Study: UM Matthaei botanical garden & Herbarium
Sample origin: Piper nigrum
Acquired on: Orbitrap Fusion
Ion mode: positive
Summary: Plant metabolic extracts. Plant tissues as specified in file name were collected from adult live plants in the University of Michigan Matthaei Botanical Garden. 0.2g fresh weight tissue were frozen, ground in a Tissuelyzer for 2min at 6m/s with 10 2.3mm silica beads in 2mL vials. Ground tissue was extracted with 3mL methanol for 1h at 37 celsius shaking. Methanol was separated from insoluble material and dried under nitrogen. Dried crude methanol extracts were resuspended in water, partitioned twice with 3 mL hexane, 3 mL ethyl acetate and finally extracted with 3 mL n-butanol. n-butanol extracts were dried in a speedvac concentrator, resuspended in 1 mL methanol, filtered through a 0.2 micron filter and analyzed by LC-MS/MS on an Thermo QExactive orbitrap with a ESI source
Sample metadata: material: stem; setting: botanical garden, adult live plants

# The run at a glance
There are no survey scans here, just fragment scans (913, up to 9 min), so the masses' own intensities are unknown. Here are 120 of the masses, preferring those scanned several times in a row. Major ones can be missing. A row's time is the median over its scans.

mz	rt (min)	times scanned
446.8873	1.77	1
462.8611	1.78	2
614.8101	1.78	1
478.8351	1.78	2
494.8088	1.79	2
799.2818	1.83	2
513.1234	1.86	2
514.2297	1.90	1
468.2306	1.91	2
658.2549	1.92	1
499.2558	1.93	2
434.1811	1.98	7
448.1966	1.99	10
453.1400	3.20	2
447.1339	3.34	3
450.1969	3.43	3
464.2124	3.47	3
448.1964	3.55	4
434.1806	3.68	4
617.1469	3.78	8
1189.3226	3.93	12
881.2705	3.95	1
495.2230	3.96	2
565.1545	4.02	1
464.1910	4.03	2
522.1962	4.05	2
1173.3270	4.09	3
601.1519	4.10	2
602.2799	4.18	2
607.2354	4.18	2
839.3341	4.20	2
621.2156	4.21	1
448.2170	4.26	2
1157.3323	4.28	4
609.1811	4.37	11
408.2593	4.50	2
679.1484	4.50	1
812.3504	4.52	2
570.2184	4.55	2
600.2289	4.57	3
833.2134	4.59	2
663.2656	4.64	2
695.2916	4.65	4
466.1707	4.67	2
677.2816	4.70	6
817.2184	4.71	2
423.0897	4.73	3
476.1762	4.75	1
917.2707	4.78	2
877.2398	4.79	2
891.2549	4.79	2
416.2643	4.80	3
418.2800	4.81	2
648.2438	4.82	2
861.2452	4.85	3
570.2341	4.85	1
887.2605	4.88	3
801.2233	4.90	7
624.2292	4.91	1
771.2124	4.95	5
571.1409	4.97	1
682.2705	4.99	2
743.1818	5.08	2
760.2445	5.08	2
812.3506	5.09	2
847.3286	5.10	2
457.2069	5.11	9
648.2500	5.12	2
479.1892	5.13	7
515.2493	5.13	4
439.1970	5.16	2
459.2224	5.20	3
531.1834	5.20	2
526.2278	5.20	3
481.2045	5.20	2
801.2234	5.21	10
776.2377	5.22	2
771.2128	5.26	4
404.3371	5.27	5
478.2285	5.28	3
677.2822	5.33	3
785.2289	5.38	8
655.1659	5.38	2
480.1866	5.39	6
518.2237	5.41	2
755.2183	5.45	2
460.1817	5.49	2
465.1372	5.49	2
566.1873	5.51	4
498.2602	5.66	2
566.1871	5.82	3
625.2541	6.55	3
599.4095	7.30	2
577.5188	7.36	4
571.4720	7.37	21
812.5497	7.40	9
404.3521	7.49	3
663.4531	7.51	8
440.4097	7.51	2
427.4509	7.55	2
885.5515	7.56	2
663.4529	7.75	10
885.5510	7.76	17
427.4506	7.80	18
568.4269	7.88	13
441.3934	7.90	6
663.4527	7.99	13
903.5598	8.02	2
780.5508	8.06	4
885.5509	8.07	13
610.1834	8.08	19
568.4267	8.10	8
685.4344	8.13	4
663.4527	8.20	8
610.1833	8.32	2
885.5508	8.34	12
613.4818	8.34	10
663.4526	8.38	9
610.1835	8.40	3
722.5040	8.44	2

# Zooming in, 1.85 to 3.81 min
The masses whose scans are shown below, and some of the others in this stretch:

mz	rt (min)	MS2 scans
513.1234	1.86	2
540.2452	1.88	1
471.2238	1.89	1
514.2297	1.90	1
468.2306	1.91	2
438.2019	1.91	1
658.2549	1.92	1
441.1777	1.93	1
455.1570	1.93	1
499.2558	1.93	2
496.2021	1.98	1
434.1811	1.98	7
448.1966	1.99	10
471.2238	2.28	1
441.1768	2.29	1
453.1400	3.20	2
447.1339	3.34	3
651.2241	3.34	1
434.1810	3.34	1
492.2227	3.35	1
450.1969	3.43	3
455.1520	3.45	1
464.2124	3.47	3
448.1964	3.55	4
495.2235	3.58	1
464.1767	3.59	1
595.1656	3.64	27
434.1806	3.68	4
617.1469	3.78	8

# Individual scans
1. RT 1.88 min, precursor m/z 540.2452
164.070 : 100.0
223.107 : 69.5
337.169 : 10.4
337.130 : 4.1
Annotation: No formula scored well. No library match.

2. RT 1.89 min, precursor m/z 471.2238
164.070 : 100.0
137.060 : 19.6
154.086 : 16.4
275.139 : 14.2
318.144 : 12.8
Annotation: Ranked ion formulas (unconfirmed): C24H31N4O6+, score 0.18. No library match.

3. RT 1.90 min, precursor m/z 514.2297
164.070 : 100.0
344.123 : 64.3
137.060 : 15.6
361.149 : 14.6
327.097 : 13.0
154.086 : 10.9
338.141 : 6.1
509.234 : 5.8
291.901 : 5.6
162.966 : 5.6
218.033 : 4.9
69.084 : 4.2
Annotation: Best ion formula, uncertain: C24H36NO11+. This scan alone may not settle the call. Confidence 0.89.
Annotated peaks: 137.060 C8H9O2+; 154.086 C8H12NO2+; 164.070 C9H10NO2+; 327.097 C14H17NO8+•; 361.149 C16H25O9+

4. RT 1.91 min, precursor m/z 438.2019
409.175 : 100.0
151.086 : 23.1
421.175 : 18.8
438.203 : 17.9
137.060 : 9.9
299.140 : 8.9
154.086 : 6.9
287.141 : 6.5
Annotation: Mass differences fit NH3 to 421.175. Ranked ion formulas (unconfirmed): C22H29N3NaO5+, score 0.13. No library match.

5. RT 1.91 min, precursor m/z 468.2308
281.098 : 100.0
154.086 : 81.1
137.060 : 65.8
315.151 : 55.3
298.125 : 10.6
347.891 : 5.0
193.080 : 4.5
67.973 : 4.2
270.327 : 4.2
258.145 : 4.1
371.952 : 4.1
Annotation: Ranked ion formulas (unconfirmed): C26H34N3O3S+, score 0.45. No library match.

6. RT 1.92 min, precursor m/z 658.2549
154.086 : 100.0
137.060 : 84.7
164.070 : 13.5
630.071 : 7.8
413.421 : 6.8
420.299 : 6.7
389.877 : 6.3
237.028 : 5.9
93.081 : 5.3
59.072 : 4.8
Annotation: Best ion formula, uncertain: C26H44NO18+. This scan alone may not settle the call. Confidence 0.69.
Annotated peaks: 137.060 C8H9O2+; 154.086 C8H12NO2+; 164.070 C9H10NO2+

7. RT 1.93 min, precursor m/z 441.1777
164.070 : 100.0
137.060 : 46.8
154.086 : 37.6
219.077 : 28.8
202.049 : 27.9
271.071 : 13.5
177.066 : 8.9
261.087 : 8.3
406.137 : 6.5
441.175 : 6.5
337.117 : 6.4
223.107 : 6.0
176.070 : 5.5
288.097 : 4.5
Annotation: C22H25N4O6+; most likely C22H24N4O6 as [M+H]+. No structure assigned. Confidence 0.87.
Annotated peaks: 137.060 C8H9O2+; 154.086 C8H12NO2+; 164.070 C9H10NO2+; 176.070 C10H10NO2+; 177.066 C9H9N2O2+; 202.049 C11H8NO3+; 219.077 C11H11N2O3+; 223.107 C11H15N2O3+; 261.087 C13H13N2O4+; 271.071 C14H11N2O4+; 288.097 C14H14N3O4+; 337.117 C19H17N2O4+; 441.175 C22H25N4O6+ (precursor)

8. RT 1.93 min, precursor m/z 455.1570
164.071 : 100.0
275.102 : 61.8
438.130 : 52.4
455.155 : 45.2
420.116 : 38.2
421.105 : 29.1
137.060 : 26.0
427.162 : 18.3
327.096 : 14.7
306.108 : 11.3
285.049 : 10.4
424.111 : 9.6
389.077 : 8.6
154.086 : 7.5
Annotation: Best ion formula, uncertain: C21H27O11+. This scan alone may not settle the call. Some main peaks are unassigned, so the spectrum may be mixed.

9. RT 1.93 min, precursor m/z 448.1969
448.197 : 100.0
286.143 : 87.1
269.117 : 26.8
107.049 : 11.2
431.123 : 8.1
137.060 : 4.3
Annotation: Tentatively COc1cc2c(cc1O)C(Cc1ccc(OC3OC(CO)C(O)C(O)C3O)cc1)NCC2 or a related isomer (C23H29NO8, [M+H]+). Confidence 0.52.
Annotated peaks: 107.049 C7H7O+; 137.060 C8H9O2+; 269.117 C17H17O3+; 286.143 C17H20NO3+; 448.197 C23H30NO8+ (precursor)

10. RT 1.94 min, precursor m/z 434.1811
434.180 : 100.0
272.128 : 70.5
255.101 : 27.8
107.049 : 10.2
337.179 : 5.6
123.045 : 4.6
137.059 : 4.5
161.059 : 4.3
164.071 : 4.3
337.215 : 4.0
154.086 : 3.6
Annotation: Tentatively OCC1OC(Oc2ccc(CC3NCCc4cc(O)c(O)cc43)cc2)C(O)C(O)C1O or a related isomer (C22H27NO8, [M+H]+). Confidence 0.52. Likely class: Isoquinolines and derivatives.
Annotated peaks: 107.049 C7H7O+; 123.045 C7H7O2+; 137.059 C8H9O2+; 154.086 C8H12NO2+; 161.059 C10H9O2+; 164.071 C9H10NO2+; 255.101 C16H15O3+; 272.128 C16H18NO3+; 434.180 C22H28NO8+ (precursor)
Ranked candidates for C22H27NO8 [M+H]+: OCC1OC(Oc2ccc(CC3NCCc4cc(O)c(O)cc43)cc2)C(O)C(O)C1O, p=0.43; none of these, p=0.57

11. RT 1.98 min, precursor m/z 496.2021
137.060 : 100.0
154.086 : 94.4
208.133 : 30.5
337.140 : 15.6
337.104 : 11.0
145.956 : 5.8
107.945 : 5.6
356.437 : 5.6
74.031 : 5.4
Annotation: Best ion formula, uncertain: C20H34NO13+. Confidence 0.83.
Annotated peaks: 137.060 C8H9O2+; 154.086 C8H12NO2+; 208.133 C12H18NO2+

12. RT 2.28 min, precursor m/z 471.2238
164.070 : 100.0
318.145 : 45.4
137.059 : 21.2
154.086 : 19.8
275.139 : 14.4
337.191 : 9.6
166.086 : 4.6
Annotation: Ranked ion formulas (unconfirmed): C24H31N4O6+, score 0.21. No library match.

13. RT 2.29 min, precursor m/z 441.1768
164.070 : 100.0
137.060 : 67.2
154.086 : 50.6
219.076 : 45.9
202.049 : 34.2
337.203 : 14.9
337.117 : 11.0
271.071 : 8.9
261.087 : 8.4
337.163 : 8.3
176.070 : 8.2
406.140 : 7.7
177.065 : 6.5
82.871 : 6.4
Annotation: C22H25N4O6+; most likely C22H24N4O6 as [M+H]+. No structure assigned. Confidence 0.88.
Annotated peaks: 137.060 C8H9O2+; 154.086 C8H12NO2+; 164.070 C9H10NO2+; 176.070 C10H10NO2+; 177.065 C9H9N2O2+; 202.049 C11H8NO3+; 219.076 C11H11N2O3+; 261.087 C13H13N2O4+; 271.071 C14H11N2O4+; 337.117 C19H17N2O4+; 406.140 C22H20N3O5+ (H2O + NH3 lost)

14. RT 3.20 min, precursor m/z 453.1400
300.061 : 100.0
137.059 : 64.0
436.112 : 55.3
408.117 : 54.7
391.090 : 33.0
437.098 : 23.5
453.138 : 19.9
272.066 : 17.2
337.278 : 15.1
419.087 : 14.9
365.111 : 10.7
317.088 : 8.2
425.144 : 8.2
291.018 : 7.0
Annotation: Composition C21H25O11+; not identified further. This scan alone may not settle the call.

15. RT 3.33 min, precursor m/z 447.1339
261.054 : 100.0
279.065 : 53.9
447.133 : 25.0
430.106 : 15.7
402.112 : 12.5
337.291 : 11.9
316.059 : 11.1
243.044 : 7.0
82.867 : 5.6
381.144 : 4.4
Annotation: Mass differences fit NH3 to 430.106, CH3NO to 402.112. Ranked ion formulas (unconfirmed): C28H19N2O4+, score 0.75. Under C28H19N2O4+: fragment formulas: 430.106 C28H16NO4+, 402.112 C27H16NO3+, 316.059 C19H10NO4+, 279.065 C17H11O4+, 261.054 C17H9O3+. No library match.

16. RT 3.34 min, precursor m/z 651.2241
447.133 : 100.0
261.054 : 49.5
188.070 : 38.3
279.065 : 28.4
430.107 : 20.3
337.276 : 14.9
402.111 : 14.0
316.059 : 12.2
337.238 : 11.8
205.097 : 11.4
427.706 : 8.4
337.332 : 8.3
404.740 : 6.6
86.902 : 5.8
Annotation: Best ion formula, uncertain: C26H39N2O17+. This ion alone may not settle the call. Confidence 0.54.
Annotated peaks: 188.070 C11H10NO2+; 205.097 C11H13N2O2+; 261.054 C17H9O3+; 279.065 C17H11O4+; 316.059 C16H12O7+•; 337.238 C20H33O4+; 430.107 C13H22N2O14+•; 447.133 C15H27O15+

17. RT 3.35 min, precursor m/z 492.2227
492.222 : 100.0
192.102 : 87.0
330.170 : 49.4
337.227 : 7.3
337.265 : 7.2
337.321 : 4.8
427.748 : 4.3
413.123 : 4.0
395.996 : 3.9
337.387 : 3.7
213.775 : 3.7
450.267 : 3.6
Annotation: Best ion formula, uncertain: C25H34NO9+. Confidence 0.70.
Annotated peaks: 192.102 C11H14NO2+; 330.170 C19H24NO4+; 492.222 C25H34NO9+ (precursor)

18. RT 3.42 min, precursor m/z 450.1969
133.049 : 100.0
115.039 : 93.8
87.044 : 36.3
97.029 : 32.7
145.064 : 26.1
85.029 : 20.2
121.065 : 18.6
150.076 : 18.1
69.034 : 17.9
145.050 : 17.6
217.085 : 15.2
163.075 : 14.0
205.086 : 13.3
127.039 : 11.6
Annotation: [M+NH4]+ of C19H28O11: osmanthuside H, OCC1(O)COC(OCC2OC(OCCc3ccc(O)cc3)C(O)C(O)C2O)C1O, or an isomer much like it. Confidence 0.91. Likely class: Phenols.
Annotated peaks: 69.034 C4H5O+; 85.029 C4H5O2+; 87.044 C4H7O2+; 97.029 C5H5O2+; 115.039 C5H7O3+; 121.065 C8H9O+; 127.039 C6H7O3+; 133.049 C5H9O4+; 145.050 C6H9O4+; 145.064 C10H9O+; 150.076 C5H12NO4+; 163.075 C10H11O2+; 205.086 C12H13O3+; 217.085 C13H13O3+

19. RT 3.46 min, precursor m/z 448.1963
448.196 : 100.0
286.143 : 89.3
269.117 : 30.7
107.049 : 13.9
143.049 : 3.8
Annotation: Tentatively COc1cc2c(cc1O)C(Cc1ccc(OC3OC(CO)C(O)C(O)C3O)cc1)NCC2 or a related isomer (C23H29NO8, [M+H]+). Confidence 0.52.
Annotated peaks: 107.049 C7H7O+; 143.049 C10H7O+; 269.117 C17H17O3+; 286.143 C17H20NO3+; 448.196 C23H30NO8+ (precursor)

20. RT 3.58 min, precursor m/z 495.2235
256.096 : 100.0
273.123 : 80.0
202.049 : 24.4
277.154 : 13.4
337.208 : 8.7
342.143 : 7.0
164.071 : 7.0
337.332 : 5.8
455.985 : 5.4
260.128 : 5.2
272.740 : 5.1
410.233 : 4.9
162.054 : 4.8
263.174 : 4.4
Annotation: Ranked ion formulas (unconfirmed): C26H31N4O6+, score 0.12. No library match.

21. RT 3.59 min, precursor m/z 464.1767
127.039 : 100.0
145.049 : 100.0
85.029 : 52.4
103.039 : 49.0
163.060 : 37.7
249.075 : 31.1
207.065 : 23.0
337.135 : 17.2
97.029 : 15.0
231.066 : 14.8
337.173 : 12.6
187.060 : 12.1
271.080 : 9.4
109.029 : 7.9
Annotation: C19H30NO12+; most likely C19H26O12 as [M+NH4]+. No structure assigned. Confidence 0.96.
Annotated peaks: 85.029 C4H5O2+; 97.029 C5H5O2+; 103.039 C4H7O3+; 109.029 C6H5O2+; 127.039 C6H7O3+; 145.049 C6H9O4+; 163.060 C6H11O5+; 187.060 C8H11O5+; 207.065 C11H11O4+; 231.066 C13H11O4+; 249.075 C13H13O5+; 271.080 C12H15O7+
Ranked candidates for C19H26O12 [M+NH4]+: COc1cc(OC2OC(COC(=O)CC(C)(O)CC(=O)O)C(O)C(O)C2O)ccc1O, p=0.14; none of these, p=0.86

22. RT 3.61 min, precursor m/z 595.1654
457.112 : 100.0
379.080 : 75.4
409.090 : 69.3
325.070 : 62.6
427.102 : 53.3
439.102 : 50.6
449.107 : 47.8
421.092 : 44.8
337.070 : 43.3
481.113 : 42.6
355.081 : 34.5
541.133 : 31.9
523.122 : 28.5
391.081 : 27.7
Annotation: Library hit: Vicenin 2; C27H30O15; [M+H]+; O=c1cc(-c2ccc(O)cc2)oc2c(C3OC(CO)C(O)C(O)C3O)c(O)c(C3OC(CO)C(O)C(O)C3O)c(O)c12. Isomers are not excluded.
Annotated peaks: 325.070 C18H13O6+; 337.070 C19H13O6+; 355.081 C19H15O7+; 427.102 C22H19O9+; 457.112 C23H21O10+; 481.113 C25H21O10+; 523.122 C27H23O11+; 541.133 C27H25O12+ (3 H2O lost)

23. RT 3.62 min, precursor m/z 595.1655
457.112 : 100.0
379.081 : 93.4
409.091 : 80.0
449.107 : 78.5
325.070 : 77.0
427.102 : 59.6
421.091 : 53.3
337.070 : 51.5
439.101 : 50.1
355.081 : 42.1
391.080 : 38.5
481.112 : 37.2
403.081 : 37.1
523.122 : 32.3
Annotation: Vicenin 2, C27H30O15, [M+H]+, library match (level 2). SMILES O=c1cc(-c2ccc(O)cc2)oc2c(C3OC(CO)C(O)C(O)C3O)c(O)c(C3OC(CO)C(O)C(O)C3O)c(O)c12.
Annotated peaks: 325.070 C18H13O6+; 337.070 C19H13O6+; 355.081 C19H15O7+; 427.102 C22H19O9+; 457.112 C23H21O10+; 481.112 C25H21O10+; 523.122 C27H23O11+

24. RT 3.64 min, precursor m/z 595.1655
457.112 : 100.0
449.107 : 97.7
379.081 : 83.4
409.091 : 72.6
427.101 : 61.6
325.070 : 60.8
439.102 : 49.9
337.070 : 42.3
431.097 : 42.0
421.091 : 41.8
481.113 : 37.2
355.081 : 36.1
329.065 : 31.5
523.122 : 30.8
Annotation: Level 3: C27H30O15 | [M+H]+ | Vicenin 2 or isomer | O=c1cc(-c2ccc(O)cc2)oc2c(C3OC(CO)C(O)C(O)C3O)c(O)c(C3OC(CO)C(O)C(O)C3O)c(O)c12.
Annotated peaks: 325.070 C18H13O6+; 337.070 C19H13O6+; 355.081 C19H15O7+; 427.101 C22H19O9+; 457.112 C23H21O10+; 481.113 C25H21O10+; 523.122 C27H23O11+

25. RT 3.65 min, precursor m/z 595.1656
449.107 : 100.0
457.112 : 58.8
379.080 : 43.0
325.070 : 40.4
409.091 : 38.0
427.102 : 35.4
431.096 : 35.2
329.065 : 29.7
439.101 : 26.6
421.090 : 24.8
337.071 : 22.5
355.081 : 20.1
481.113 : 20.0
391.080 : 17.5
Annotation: Composition C27H31O15+; not identified further. Confidence 1.00.
Annotated peaks: 325.070 C18H13O6+; 329.065 C17H13O7+; 337.071 C19H13O6+; 355.081 C19H15O7+; 427.102 C22H19O9+; 431.096 C21H19O10+; 449.107 C21H21O11+; 457.112 C23H21O10+; 481.113 C25H21O10+

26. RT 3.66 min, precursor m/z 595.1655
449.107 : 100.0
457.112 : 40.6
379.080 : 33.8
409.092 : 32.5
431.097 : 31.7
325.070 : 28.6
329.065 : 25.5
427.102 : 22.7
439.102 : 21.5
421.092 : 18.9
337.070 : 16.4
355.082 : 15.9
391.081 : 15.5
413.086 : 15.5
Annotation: Composition C27H31O15+; not identified further. Confidence 1.00.
Annotated peaks: 325.070 C18H13O6+; 329.065 C17H13O7+; 337.070 C19H13O6+; 355.082 C19H15O7+; 413.086 C21H17O9+; 427.102 C22H19O9+; 431.097 C21H19O10+; 449.107 C21H21O11+; 457.112 C23H21O10+

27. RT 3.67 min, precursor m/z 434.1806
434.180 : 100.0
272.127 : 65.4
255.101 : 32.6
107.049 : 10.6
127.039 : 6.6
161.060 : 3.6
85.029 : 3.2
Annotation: Tentatively OCC1OC(Oc2ccc(CC3NCCc4cc(O)c(O)cc43)cc2)C(O)C(O)C1O or a related isomer (C22H27NO8, [M+H]+). Confidence 0.53. Likely class: Isoquinolines and derivatives.
Annotated peaks: 85.029 C4H5O2+; 107.049 C7H7O+; 127.039 C6H7O3+; 161.060 C10H9O2+; 255.101 C16H15O3+; 272.127 C16H18NO3+; 434.180 C22H28NO8+ (precursor)
Ranked candidates for C22H27NO8 [M+H]+: OCC1OC(Oc2ccc(CC3NCCc4cc(O)c(O)cc43)cc2)C(O)C(O)C1O, p=0.32; none of these, p=0.68

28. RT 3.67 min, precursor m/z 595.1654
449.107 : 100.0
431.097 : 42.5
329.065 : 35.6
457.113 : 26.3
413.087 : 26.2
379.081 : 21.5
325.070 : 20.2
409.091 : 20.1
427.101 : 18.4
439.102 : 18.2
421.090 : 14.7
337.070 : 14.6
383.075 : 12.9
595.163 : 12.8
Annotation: Composition C27H31O15+; not identified further. Confidence 1.00.
Annotated peaks: 325.070 C18H13O6+; 329.065 C17H13O7+; 337.070 C19H13O6+; 383.075 C20H15O8+; 413.087 C21H17O9+; 427.101 C22H19O9+; 431.097 C21H19O10+; 449.107 C21H21O11+; 457.113 C23H21O10+; 595.163 C27H31O15+ (precursor)

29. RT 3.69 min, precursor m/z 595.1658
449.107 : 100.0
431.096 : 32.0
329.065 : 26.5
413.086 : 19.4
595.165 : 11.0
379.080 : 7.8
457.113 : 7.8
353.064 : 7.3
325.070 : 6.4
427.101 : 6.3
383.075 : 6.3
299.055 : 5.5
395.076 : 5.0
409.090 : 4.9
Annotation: Composition C27H31O15+; not identified further. Confidence 1.00.
Annotated peaks: 299.055 C16H11O6+; 325.070 C18H13O6+; 329.065 C17H13O7+; 353.064 C19H13O7+; 383.075 C20H15O8+; 413.086 C21H17O9+; 427.101 C22H19O9+; 431.096 C21H19O10+; 449.107 C21H21O11+; 457.113 C23H21O10+; 595.165 C27H31O15+ (precursor)

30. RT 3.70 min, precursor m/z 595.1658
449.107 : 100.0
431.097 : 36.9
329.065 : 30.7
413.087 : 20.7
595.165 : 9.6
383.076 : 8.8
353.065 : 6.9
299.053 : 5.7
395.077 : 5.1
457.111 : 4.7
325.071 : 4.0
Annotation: Composition C27H31O15+; not identified further. Confidence 1.00.
Annotated peaks: 325.071 C18H13O6+; 329.065 C17H13O7+; 353.065 C19H13O7+; 383.076 C20H15O8+; 413.087 C21H17O9+; 431.097 C21H19O10+; 449.107 C21H21O11+; 595.165 C27H31O15+ (precursor)

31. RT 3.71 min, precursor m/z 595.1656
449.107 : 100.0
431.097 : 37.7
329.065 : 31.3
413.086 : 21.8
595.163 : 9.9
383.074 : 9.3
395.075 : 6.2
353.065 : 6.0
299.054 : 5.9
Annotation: Composition C27H31O15+; not identified further. Confidence 1.00.
Annotated peaks: 299.054 C16H11O6+; 329.065 C17H13O7+; 353.065 C19H13O7+; 413.086 C21H17O9+; 431.097 C21H19O10+; 449.107 C21H21O11+; 595.163 C27H31O15+ (precursor)

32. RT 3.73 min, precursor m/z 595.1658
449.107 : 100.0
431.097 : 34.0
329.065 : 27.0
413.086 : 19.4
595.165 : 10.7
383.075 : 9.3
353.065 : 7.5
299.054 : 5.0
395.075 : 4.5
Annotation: Composition C27H31O15+; not identified further. Confidence 1.00.
Annotated peaks: 299.054 C16H11O6+; 329.065 C17H13O7+; 353.065 C19H13O7+; 383.075 C20H15O8+; 413.086 C21H17O9+; 431.097 C21H19O10+; 449.107 C21H21O11+; 595.165 C27H31O15+ (precursor)

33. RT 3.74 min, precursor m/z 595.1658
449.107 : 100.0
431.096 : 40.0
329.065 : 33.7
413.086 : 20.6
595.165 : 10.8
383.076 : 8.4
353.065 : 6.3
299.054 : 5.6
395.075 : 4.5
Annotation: Composition C27H31O15+; not identified further. Confidence 1.00.
Annotated peaks: 299.054 C16H11O6+; 329.065 C17H13O7+; 353.065 C19H13O7+; 383.076 C20H15O8+; 413.086 C21H17O9+; 431.096 C21H19O10+; 449.107 C21H21O11+; 595.165 C27H31O15+ (precursor)

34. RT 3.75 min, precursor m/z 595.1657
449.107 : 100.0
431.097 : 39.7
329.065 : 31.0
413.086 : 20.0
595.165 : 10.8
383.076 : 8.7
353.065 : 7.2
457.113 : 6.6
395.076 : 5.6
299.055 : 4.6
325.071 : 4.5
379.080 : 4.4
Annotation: Composition C27H31O15+; not identified further. Confidence 1.00.
Annotated peaks: 299.055 C16H11O6+; 325.071 C18H13O6+; 329.065 C17H13O7+; 353.065 C19H13O7+; 383.076 C20H15O8+; 413.086 C21H17O9+; 431.097 C21H19O10+; 449.107 C21H21O11+; 457.113 C23H21O10+; 595.165 C27H31O15+ (precursor)

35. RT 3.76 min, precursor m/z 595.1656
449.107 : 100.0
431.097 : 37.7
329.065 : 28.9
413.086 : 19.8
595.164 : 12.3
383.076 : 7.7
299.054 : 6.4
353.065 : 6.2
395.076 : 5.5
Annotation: Composition C27H31O15+; not identified further. Confidence 1.00.
Annotated peaks: 299.054 C16H11O6+; 329.065 C17H13O7+; 353.065 C19H13O7+; 383.076 C20H15O8+; 413.086 C21H17O9+; 431.097 C21H19O10+; 449.107 C21H21O11+; 595.164 C27H31O15+ (precursor)

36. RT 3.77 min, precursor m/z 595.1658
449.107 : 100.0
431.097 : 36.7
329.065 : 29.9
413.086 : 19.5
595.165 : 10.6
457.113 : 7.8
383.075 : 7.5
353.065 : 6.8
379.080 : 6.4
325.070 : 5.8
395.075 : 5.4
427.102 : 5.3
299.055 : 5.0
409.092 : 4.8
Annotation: Composition C27H31O15+; not identified further. Confidence 1.00.
Annotated peaks: 299.055 C16H11O6+; 325.070 C18H13O6+; 329.065 C17H13O7+; 353.065 C19H13O7+; 383.075 C20H15O8+; 413.086 C21H17O9+; 427.102 C22H19O9+; 431.097 C21H19O10+; 449.107 C21H21O11+; 457.113 C23H21O10+; 595.165 C27H31O15+ (precursor)

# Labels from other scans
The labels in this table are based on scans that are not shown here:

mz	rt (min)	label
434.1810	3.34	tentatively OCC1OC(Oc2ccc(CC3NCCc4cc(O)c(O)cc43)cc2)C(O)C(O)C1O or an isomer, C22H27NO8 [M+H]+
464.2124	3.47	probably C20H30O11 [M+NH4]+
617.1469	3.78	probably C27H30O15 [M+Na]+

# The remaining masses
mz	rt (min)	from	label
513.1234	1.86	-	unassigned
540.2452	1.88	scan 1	unassigned
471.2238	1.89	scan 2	unassigned
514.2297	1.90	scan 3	tentatively C24H36NO11+
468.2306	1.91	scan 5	unassigned
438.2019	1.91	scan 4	unassigned
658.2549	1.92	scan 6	tentatively C26H44NO18+
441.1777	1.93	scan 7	probably C22H24N4O6 [M+H]+
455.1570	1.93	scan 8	tentatively C21H27O11+ (the spectrum may be mixed)
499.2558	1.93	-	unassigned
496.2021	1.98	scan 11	tentatively C20H34NO13+
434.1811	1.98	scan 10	tentatively OCC1OC(Oc2ccc(CC3NCCc4cc(O)c(O)cc43)cc2)C(O)C(O)C1O or an isomer, C22H27NO8 [M+H]+
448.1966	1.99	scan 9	tentatively COc1cc2c(cc1O)C(Cc1ccc(OC3OC(CO)C(O)C(O)C3O)cc1)NCC2 or an isomer, C23H29NO8 [M+H]+
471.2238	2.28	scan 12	unassigned
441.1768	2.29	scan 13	probably C22H24N4O6 [M+H]+
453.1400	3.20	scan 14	probably C21H25O11+
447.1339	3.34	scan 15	unassigned
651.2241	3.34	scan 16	tentatively C26H39N2O17+
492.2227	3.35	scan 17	tentatively C25H34NO9+
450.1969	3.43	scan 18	osmanthuside H or an isomer, C19H28O11 [M+NH4]+
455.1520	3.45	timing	probably [M+Na]+ of the molecule that gives 450.1969 (osmanthuside H or an isomer)
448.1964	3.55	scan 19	tentatively COc1cc2c(cc1O)C(Cc1ccc(OC3OC(CO)C(O)C(O)C3O)cc1)NCC2 or an isomer, C23H29NO8 [M+H]+
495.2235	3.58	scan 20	unassigned
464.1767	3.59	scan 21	probably C19H26O12 [M+NH4]+
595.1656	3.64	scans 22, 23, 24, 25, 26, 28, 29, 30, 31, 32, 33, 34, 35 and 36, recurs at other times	putatively Vicenin 2, C27H30O15 [M+H]+ (perhaps background, or a peak's tail)
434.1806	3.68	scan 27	tentatively OCC1OC(Oc2ccc(CC3NCCc4cc(O)c(O)cc43)cc2)C(O)C(O)C1O or an isomer, C22H27NO8 [M+H]+

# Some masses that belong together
- At 3.43 min, 2 masses probably come from one molecule, osmanthuside H or an isomer (C19H28O11): 450.1969 [M+NH4]+ and 455.1520 [M+Na]+.